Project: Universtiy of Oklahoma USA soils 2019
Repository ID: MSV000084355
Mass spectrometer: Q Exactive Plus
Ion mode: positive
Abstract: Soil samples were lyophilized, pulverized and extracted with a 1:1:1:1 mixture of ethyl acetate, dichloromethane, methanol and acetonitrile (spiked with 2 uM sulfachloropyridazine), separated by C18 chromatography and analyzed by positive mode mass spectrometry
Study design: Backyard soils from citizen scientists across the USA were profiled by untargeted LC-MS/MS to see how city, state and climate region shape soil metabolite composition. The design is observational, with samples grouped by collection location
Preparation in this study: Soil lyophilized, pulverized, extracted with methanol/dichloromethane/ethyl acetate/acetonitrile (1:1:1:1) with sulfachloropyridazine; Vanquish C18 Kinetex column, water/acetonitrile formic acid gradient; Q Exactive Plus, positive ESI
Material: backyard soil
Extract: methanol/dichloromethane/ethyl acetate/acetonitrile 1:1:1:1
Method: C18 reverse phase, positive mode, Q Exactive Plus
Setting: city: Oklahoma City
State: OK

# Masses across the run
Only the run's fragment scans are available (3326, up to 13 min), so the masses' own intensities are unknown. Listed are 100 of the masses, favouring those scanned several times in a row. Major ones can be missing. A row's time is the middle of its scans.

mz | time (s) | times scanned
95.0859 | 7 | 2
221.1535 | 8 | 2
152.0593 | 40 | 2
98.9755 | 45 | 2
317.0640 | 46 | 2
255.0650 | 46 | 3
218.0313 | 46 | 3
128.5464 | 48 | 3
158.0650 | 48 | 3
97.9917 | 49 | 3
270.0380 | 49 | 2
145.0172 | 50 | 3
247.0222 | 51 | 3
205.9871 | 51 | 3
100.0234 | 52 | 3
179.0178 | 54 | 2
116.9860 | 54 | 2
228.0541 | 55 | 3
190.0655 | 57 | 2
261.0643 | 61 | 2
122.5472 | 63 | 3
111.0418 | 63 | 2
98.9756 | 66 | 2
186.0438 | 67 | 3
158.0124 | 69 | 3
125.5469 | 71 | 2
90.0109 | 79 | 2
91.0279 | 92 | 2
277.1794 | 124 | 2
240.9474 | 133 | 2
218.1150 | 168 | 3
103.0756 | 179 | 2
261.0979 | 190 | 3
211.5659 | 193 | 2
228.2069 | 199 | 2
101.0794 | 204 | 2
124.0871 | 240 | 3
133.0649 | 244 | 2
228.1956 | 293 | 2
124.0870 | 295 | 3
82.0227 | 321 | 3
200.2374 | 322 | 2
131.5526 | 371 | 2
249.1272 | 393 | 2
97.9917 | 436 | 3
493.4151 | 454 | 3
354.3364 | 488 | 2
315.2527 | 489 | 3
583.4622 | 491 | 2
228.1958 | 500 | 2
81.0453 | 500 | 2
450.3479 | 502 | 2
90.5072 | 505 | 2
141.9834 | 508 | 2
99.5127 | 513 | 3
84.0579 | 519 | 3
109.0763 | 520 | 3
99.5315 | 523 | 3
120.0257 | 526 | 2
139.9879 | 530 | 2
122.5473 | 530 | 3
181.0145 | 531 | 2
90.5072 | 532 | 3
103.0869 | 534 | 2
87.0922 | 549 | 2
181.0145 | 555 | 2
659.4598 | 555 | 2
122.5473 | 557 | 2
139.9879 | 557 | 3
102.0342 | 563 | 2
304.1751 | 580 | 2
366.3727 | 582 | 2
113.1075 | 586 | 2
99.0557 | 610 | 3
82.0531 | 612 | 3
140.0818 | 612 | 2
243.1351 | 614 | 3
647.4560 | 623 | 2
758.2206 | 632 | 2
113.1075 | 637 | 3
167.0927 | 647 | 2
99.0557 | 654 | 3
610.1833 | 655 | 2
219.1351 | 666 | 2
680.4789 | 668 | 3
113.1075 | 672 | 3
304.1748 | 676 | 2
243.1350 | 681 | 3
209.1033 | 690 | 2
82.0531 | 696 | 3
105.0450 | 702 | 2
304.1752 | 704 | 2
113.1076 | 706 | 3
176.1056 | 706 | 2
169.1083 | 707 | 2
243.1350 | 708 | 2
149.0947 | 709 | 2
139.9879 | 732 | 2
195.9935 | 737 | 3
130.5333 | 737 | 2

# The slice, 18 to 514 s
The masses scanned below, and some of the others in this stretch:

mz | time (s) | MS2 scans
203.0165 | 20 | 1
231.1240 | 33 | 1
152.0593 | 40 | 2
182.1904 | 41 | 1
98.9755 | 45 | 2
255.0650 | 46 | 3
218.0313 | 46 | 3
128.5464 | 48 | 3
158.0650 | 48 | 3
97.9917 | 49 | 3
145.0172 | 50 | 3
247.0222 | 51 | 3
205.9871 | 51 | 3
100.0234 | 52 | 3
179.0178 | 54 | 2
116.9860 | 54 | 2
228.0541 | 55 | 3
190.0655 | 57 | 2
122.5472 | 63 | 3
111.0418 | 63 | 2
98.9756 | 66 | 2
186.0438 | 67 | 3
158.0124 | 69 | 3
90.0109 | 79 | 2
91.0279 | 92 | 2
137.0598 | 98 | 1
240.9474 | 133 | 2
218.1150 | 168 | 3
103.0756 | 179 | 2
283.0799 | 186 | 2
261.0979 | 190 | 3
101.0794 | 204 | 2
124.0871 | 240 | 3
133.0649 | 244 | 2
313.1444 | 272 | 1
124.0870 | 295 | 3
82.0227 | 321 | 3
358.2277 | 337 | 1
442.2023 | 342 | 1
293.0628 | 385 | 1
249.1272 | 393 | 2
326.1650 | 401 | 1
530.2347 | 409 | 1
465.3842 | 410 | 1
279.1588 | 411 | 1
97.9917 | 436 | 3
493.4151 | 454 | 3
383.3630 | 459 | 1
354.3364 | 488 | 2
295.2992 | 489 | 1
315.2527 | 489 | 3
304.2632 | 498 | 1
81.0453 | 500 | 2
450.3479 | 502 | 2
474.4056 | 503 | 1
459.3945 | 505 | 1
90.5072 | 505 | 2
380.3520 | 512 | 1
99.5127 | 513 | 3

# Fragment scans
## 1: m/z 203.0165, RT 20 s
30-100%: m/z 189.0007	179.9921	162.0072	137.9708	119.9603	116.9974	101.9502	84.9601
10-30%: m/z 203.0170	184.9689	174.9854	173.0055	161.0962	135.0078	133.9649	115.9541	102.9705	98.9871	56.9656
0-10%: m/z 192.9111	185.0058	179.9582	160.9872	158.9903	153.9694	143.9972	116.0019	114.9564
Likely inorganic or metal-containing ion.

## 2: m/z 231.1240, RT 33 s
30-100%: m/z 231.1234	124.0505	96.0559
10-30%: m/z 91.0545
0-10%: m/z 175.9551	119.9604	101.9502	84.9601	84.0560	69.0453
C12H15N4O+; most likely C12H14N4O as [M+H]+. No structure assigned.
Chance of each structure for C12H14N4O [M+H]+: 15% 2-(2-aminoimidazol-1-yl)-N-benzylacetamide, Nc1nccn1CC(=O)NCc1ccccc1 | 85% not listed
Peaks: 91.0545 = C7H7+ (loss of C5H8N4O) | 96.0559 = C4H6N3+ (loss of C8H9NO) | 124.0505 = C5H6N3O+ (loss of C7H9N) | 231.1234 = C12H15N4O+ precursor

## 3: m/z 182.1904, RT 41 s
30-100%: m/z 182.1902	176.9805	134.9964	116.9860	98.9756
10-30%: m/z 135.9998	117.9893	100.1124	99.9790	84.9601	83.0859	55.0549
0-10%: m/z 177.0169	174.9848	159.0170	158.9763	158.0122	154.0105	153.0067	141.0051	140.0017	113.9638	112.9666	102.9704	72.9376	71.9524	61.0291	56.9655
C12H24N+; most likely C12H23N as [M+H]+. No structure assigned. Much of the strong signal is not assigned to this ion.

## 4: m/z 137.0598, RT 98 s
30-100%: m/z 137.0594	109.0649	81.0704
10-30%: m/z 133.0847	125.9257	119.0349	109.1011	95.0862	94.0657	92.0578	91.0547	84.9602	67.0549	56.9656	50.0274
The ion is C8H9O2+.
Peaks: 67.0549 = C5H7+ (loss of C3H2O2) | 81.0704 = C6H9+ (loss of C2O2) | 91.0547 = C7H7+ (loss of CH2O2) | 109.0649 = C7H9O+ (loss of CO) | 137.0594 = C8H9O2+ precursor

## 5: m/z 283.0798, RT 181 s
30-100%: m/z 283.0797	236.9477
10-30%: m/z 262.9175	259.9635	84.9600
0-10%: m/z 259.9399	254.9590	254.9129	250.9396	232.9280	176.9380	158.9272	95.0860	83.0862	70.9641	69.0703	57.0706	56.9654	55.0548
The ion is C12H12N4NaO3+. Another ion of the same compound would help confirm this.

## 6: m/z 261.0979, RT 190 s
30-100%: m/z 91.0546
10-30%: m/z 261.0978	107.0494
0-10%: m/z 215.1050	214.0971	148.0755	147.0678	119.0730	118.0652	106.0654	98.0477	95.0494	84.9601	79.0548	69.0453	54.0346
C12H12N4O3, seen as [M+H]+. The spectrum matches Benznidazole, O=C(Cn1ccnc1[N+](=O)[O-])NCc1ccccc1 (MSI level 2). (Allyl-type 1,3-dipolar organic compounds).
Peaks: 54.0346 = C3H4N+ | 69.0453 = C3H5N2+ (loss of C9H8N2O3) | 79.0548 = C6H7+ from *c1ccccc1 | 91.0546 = C7H7+ benzyl/tropylium | 95.0494 = C6H7O+ (loss of C6H6N4O2) | 106.0654 = C7H8N+ from *NCc1ccccc1 | 107.0494 = C7H7O+ (loss of C5H6N4O2) | 118.0652 = C8H8N+ (loss of C4H5N3O3) | 148.0755 = C9H10NO+ from *CC(=O)NCc1ccccc1 | 261.0978 = C12H13N4O3+ precursor

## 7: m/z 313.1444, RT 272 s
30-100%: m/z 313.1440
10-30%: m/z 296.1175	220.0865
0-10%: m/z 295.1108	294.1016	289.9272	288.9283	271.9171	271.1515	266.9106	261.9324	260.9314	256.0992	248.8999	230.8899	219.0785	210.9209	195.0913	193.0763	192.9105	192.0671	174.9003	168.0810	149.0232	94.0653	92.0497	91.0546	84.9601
C20H17N4+; most likely C20H16N4 as [M+H]+. No structure assigned. Likely class: Diazanaphthalenes.
Peaks: 91.0546 = C7H7+ | 94.0653 = C6H8N+ | 220.0865 = C14H10N3+ (loss of C6H7N) | 296.1175 = C20H14N3+ (loss of NH3) | 313.1440 = C20H17N4+ precursor

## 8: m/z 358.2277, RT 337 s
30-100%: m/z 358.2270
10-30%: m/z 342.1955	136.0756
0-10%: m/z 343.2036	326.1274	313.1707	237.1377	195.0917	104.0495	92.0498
Ion formula probably C24H28N3+.
Peaks: 92.0498 = C6H6N+ | 104.0495 = C7H6N+ | 195.0917 = C13H11N2+ (loss of C11H17N) | 237.1377 = C16H17N2+ (loss of C8H11N) | 342.1955 = C23H24N3+ (loss of CH4) | 343.2036 = C23H25N3+• | 358.2270 = C24H28N3+ precursor

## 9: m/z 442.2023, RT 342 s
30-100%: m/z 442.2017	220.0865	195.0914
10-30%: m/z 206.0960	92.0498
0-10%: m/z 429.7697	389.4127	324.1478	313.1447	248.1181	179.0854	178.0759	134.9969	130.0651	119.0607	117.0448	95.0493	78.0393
C29H24N5+; most likely C29H23N5 as [M+H]+. No structure assigned.
Peaks: 92.0498 = C6H6N+ | 117.0448 = C7H5N2+ | 195.0914 = C13H11N2+ | 206.0960 = C15H12N+ | 220.0865 = C14H10N3+ | 313.1447 = C20H17N4+ (loss of C9H7N) | 442.2017 = C29H24N5+ precursor

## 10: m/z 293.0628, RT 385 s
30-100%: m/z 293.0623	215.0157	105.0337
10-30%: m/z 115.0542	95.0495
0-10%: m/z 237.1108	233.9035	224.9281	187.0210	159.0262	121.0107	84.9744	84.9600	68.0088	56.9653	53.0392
C18H13O2S+; most likely C18H12O2S as [M+H]+. No structure assigned.
Chance of each structure for C18H12O2S [M+H]+: 27% (5-benzoylthiophen-2-yl)-phenylmethanone, O=C(c1ccccc1)c1ccc(C(=O)c2ccccc2)s1 | 4% (4-benzoylthiophen-2-yl)-phenylmethanone, O=C(c1ccccc1)c1csc(C(=O)c2ccccc2)c1 | 69% not listed
Peaks: 53.0392 = C4H5+ | 95.0495 = C6H7O+ (loss of C12H6OS) | 105.0337 = C7H5O+ (loss of C11H8OS) | 115.0542 = C9H7+ (loss of C9H6O2S) | 215.0157 = C12H7O2S+ (loss of C6H6) | 293.0623 = C18H13O2S+ precursor

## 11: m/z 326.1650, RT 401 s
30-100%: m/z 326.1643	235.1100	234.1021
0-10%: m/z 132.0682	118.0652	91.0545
Ion formula probably C22H20N3+.
Peaks: 91.0545 = C7H7+ | 234.1021 = C15H12N3+ (loss of C7H8) | 235.1100 = C15H13N3+• | 326.1643 = C22H20N3+ precursor

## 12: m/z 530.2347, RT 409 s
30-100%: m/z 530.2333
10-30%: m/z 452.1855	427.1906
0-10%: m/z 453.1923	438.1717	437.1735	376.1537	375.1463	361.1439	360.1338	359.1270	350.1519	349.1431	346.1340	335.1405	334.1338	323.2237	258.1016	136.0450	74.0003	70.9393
The ion is C36H28N5+. Likely class: Diazanaphthalenes.
Peaks: 258.1016 = C17H12N3+ | 334.1338 = C23H16N3+ (loss of C13H12N2) | 335.1405 = C23H17N3+• | 346.1340 = C24H16N3+ (loss of C12H12N2) | 361.1439 = C24H17N4+ (loss of C12H11N) | 427.1906 = C29H23N4+ (loss of C7H5N) | 438.1717 = C29H20N5+ (loss of C7H8) | 452.1855 = C30H22N5+ (loss of C6H6) | 530.2333 = C36H28N5+ precursor

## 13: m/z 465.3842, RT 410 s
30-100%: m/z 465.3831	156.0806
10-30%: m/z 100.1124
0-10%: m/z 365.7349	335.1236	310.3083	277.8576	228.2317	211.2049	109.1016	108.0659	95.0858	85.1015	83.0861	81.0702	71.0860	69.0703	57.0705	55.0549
C31H49N2O+; most likely C31H49N2O as [M]+. No structure assigned. Likely class: Pyridines and derivatives.
Peaks: 55.0549 = C4H7+ | 57.0705 = C4H9+ | 71.0860 = C5H11+ | 83.0861 = C6H11+ | 85.1015 = C6H13+ | 100.1124 = C6H14N+ | 156.0806 = C11H10N+ | 228.2317 = C14H30NO+ | 465.3831 = C31H49N2O+ precursor

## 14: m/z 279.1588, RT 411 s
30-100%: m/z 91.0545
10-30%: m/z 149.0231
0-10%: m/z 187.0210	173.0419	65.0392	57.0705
C16H23O4+; most likely C16H22O4 as [M+H]+. No structure assigned. Likely class: Benzene and substituted derivatives.
Peaks: 91.0545 = C7H7+ (loss of C9H16O4) | 149.0231 = C8H5O3+ (loss of C8H18O)

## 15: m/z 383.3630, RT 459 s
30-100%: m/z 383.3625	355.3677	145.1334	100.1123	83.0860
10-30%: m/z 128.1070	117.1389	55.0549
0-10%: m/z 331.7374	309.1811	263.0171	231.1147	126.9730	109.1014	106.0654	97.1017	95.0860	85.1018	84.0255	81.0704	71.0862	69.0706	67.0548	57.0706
C23H47N2O2+; most likely C23H46N2O2 as [M+H]+. No structure assigned.
Peaks: 55.0549 = C4H7+ | 57.0706 = C4H9+ | 71.0862 = C5H11+ | 81.0704 = C6H9+ | 83.0860 = C6H11+ | 95.0860 = C7H11+ | 100.1123 = C6H14N+ | 117.1389 = C6H17N2+ | 128.1070 = C7H14NO+ | 145.1334 = C7H17N2O+ | 355.3677 = C22H47N2O+ (loss of CO) | 383.3625 = C23H47N2O2+ precursor

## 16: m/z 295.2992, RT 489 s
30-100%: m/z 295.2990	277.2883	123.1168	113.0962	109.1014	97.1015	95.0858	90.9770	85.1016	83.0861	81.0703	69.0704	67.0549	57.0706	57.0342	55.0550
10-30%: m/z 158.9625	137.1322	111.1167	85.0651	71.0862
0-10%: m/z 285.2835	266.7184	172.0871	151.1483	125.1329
The ion is C20H39O+.
Peaks: 55.0550 = C4H7+ | 57.0342 = C3H5O+ | 57.0706 = C4H9+ | 67.0549 = C5H7+ | 69.0704 = C5H9+ | 71.0862 = C5H11+ | 81.0703 = C6H9+ | 83.0861 = C6H11+ | 85.0651 = C5H9O+ | 85.1016 = C6H13+ | 95.0858 = C7H11+ | 97.1015 = C7H13+ (loss of C13H26O) | 109.1014 = C8H13+ (loss of C12H26O) | 111.1167 = C8H15+ (loss of C12H24O) | 113.0962 = C7H13O+ (loss of C13H26) | 123.1168 = C9H15+ (loss of C11H24O) | 125.1329 = C9H17+ (loss of C11H22O) | 137.1322 = C10H17+ (loss of C10H22O) | 151.1483 = C11H19+ (loss of C9H20O) | 277.2883 = C20H37+ (loss of H2O) | 295.2990 = C20H39O+ precursor

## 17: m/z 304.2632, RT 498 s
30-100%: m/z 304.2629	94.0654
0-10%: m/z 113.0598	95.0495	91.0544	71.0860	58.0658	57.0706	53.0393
C20H34NO+; most likely C20H33NO as [M+H]+. No structure assigned.
Chance of each structure for C20H33NO [M+H]+: 24% Myristanilide, CCCCCCCCCCCCCC(=O)Nc1ccccc1 | 7% N-(4-dodecylphenyl)acetamide, CCCCCCCCCCCCc1ccc(NC(C)=O)cc1 | 5% N-(4-butylphenyl)decanamide, CCCCCCCCCC(=O)Nc1ccc(CCCC)cc1 | 64% not listed
Peaks: 94.0654 = C6H8N+ | 304.2629 = C20H34NO+ precursor

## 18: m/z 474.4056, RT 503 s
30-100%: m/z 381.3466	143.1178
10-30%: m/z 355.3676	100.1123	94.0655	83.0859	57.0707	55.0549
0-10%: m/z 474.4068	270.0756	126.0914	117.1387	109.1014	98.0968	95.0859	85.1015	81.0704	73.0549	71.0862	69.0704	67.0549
C29H52N3O2+; most likely C29H51N3O2 as [M+H]+. No structure assigned. Likely class: Benzene and substituted derivatives.
Chance of each structure for C29H51N3O2 [M+H]+: 16% CCCCCCCCCCCCCCCC(=O)NCCCCCCNC(=O)Nc1ccccc1 (in silico) | 84% not listed
Peaks: 55.0549 = C4H7+ | 57.0707 = C4H9+ | 71.0862 = C5H11+ | 83.0859 = C6H11+ | 85.1015 = C6H13+ | 94.0655 = C6H8N+ | 95.0859 = C7H11+ | 98.0968 = C6H12N+ | 100.1123 = C6H14N+ | 126.0914 = C7H12NO+ | 143.1178 = C7H15N2O+ | 355.3676 = C22H47N2O+ (loss of C7H5NO) | 381.3466 = C23H45N2O2+ (loss of C6H7N) | 474.4068 = C29H52N3O2+ precursor

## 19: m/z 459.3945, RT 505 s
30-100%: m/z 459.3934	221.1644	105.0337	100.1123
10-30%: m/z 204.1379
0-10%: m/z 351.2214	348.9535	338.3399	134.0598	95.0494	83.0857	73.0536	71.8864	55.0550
The ion is C29H51N2O2+. Likely class: Benzene and substituted derivatives.
Peaks: 100.1123 = C6H14N+ | 105.0337 = C7H5O+ | 204.1379 = C13H18NO+ | 221.1644 = C13H21N2O+ | 459.3934 = C29H51N2O2+ precursor

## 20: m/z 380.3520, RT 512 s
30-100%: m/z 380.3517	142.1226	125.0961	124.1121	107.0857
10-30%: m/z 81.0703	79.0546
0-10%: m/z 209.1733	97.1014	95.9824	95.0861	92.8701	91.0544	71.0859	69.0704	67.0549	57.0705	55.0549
The ion is C24H46NO2+.
Peaks: 55.0549 = C4H7+ | 57.0705 = C4H9+ | 67.0549 = C5H7+ | 79.0546 = C6H7+ | 81.0703 = C6H9+ | 107.0857 = C8H11+ | 124.1121 = C8H14N+ | 125.0961 = C8H13O+ | 142.1226 = C8H16NO+ | 380.3517 = C24H46NO2+ precursor

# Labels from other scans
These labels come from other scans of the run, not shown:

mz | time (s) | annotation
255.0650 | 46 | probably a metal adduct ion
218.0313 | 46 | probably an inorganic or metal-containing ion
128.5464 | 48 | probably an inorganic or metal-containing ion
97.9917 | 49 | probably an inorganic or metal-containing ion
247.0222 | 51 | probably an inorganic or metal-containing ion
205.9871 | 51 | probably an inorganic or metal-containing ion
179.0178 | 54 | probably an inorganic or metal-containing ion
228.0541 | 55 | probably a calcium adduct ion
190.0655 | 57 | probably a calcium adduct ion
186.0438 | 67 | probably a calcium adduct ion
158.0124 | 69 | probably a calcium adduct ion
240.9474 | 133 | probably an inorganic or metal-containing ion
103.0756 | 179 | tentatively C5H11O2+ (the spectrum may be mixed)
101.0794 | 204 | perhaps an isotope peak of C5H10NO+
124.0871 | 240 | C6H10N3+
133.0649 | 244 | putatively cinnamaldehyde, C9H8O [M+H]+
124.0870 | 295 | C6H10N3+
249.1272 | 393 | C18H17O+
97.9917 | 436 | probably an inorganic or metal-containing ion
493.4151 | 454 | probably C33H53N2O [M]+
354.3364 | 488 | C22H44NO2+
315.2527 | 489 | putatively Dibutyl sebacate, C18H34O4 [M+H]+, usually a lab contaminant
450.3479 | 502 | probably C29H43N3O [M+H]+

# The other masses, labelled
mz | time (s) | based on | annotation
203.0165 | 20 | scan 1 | probably an inorganic or metal-containing ion
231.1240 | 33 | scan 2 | probably C12H14N4O [M+H]+
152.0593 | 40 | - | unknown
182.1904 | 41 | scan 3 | probably C12H23N [M+H]+ (the spectrum may be mixed)
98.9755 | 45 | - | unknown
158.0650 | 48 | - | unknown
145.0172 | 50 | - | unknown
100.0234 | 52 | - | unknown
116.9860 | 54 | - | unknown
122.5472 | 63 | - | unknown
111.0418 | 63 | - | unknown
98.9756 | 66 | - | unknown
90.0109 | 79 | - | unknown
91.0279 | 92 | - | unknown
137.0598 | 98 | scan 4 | C8H9O2+
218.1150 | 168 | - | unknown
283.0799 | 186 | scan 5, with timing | probably [M+Na]+ of the molecule that gives 261.0979 (putatively Benznidazole)
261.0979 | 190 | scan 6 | putatively Benznidazole, C12H12N4O3 [M+H]+
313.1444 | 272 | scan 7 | probably C20H16N4 [M+H]+
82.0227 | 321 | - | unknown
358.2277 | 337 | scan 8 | tentatively C24H28N3+
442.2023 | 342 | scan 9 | probably C29H23N5 [M+H]+
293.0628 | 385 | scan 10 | probably C18H12O2S [M+H]+
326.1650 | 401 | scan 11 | tentatively C22H20N3+
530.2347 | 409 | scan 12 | C36H28N5+
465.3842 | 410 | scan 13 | probably C31H49N2O [M]+
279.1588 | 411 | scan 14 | probably C16H22O4 [M+H]+
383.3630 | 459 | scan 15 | probably C23H46N2O2 [M+H]+
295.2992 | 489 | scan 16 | C20H39O+
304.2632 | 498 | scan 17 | probably C20H33NO [M+H]+
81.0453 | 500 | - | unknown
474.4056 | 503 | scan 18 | probably C29H51N3O2 [M+H]+
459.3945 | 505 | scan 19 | C29H51N2O2+
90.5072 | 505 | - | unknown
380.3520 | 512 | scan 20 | C24H46NO2+
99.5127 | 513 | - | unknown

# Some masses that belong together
- At 190 s, 2 masses probably come from one molecule, putatively Benznidazole (C12H12N4O3): 261.0979 [M+H]+ and 283.0799 [M+Na]+.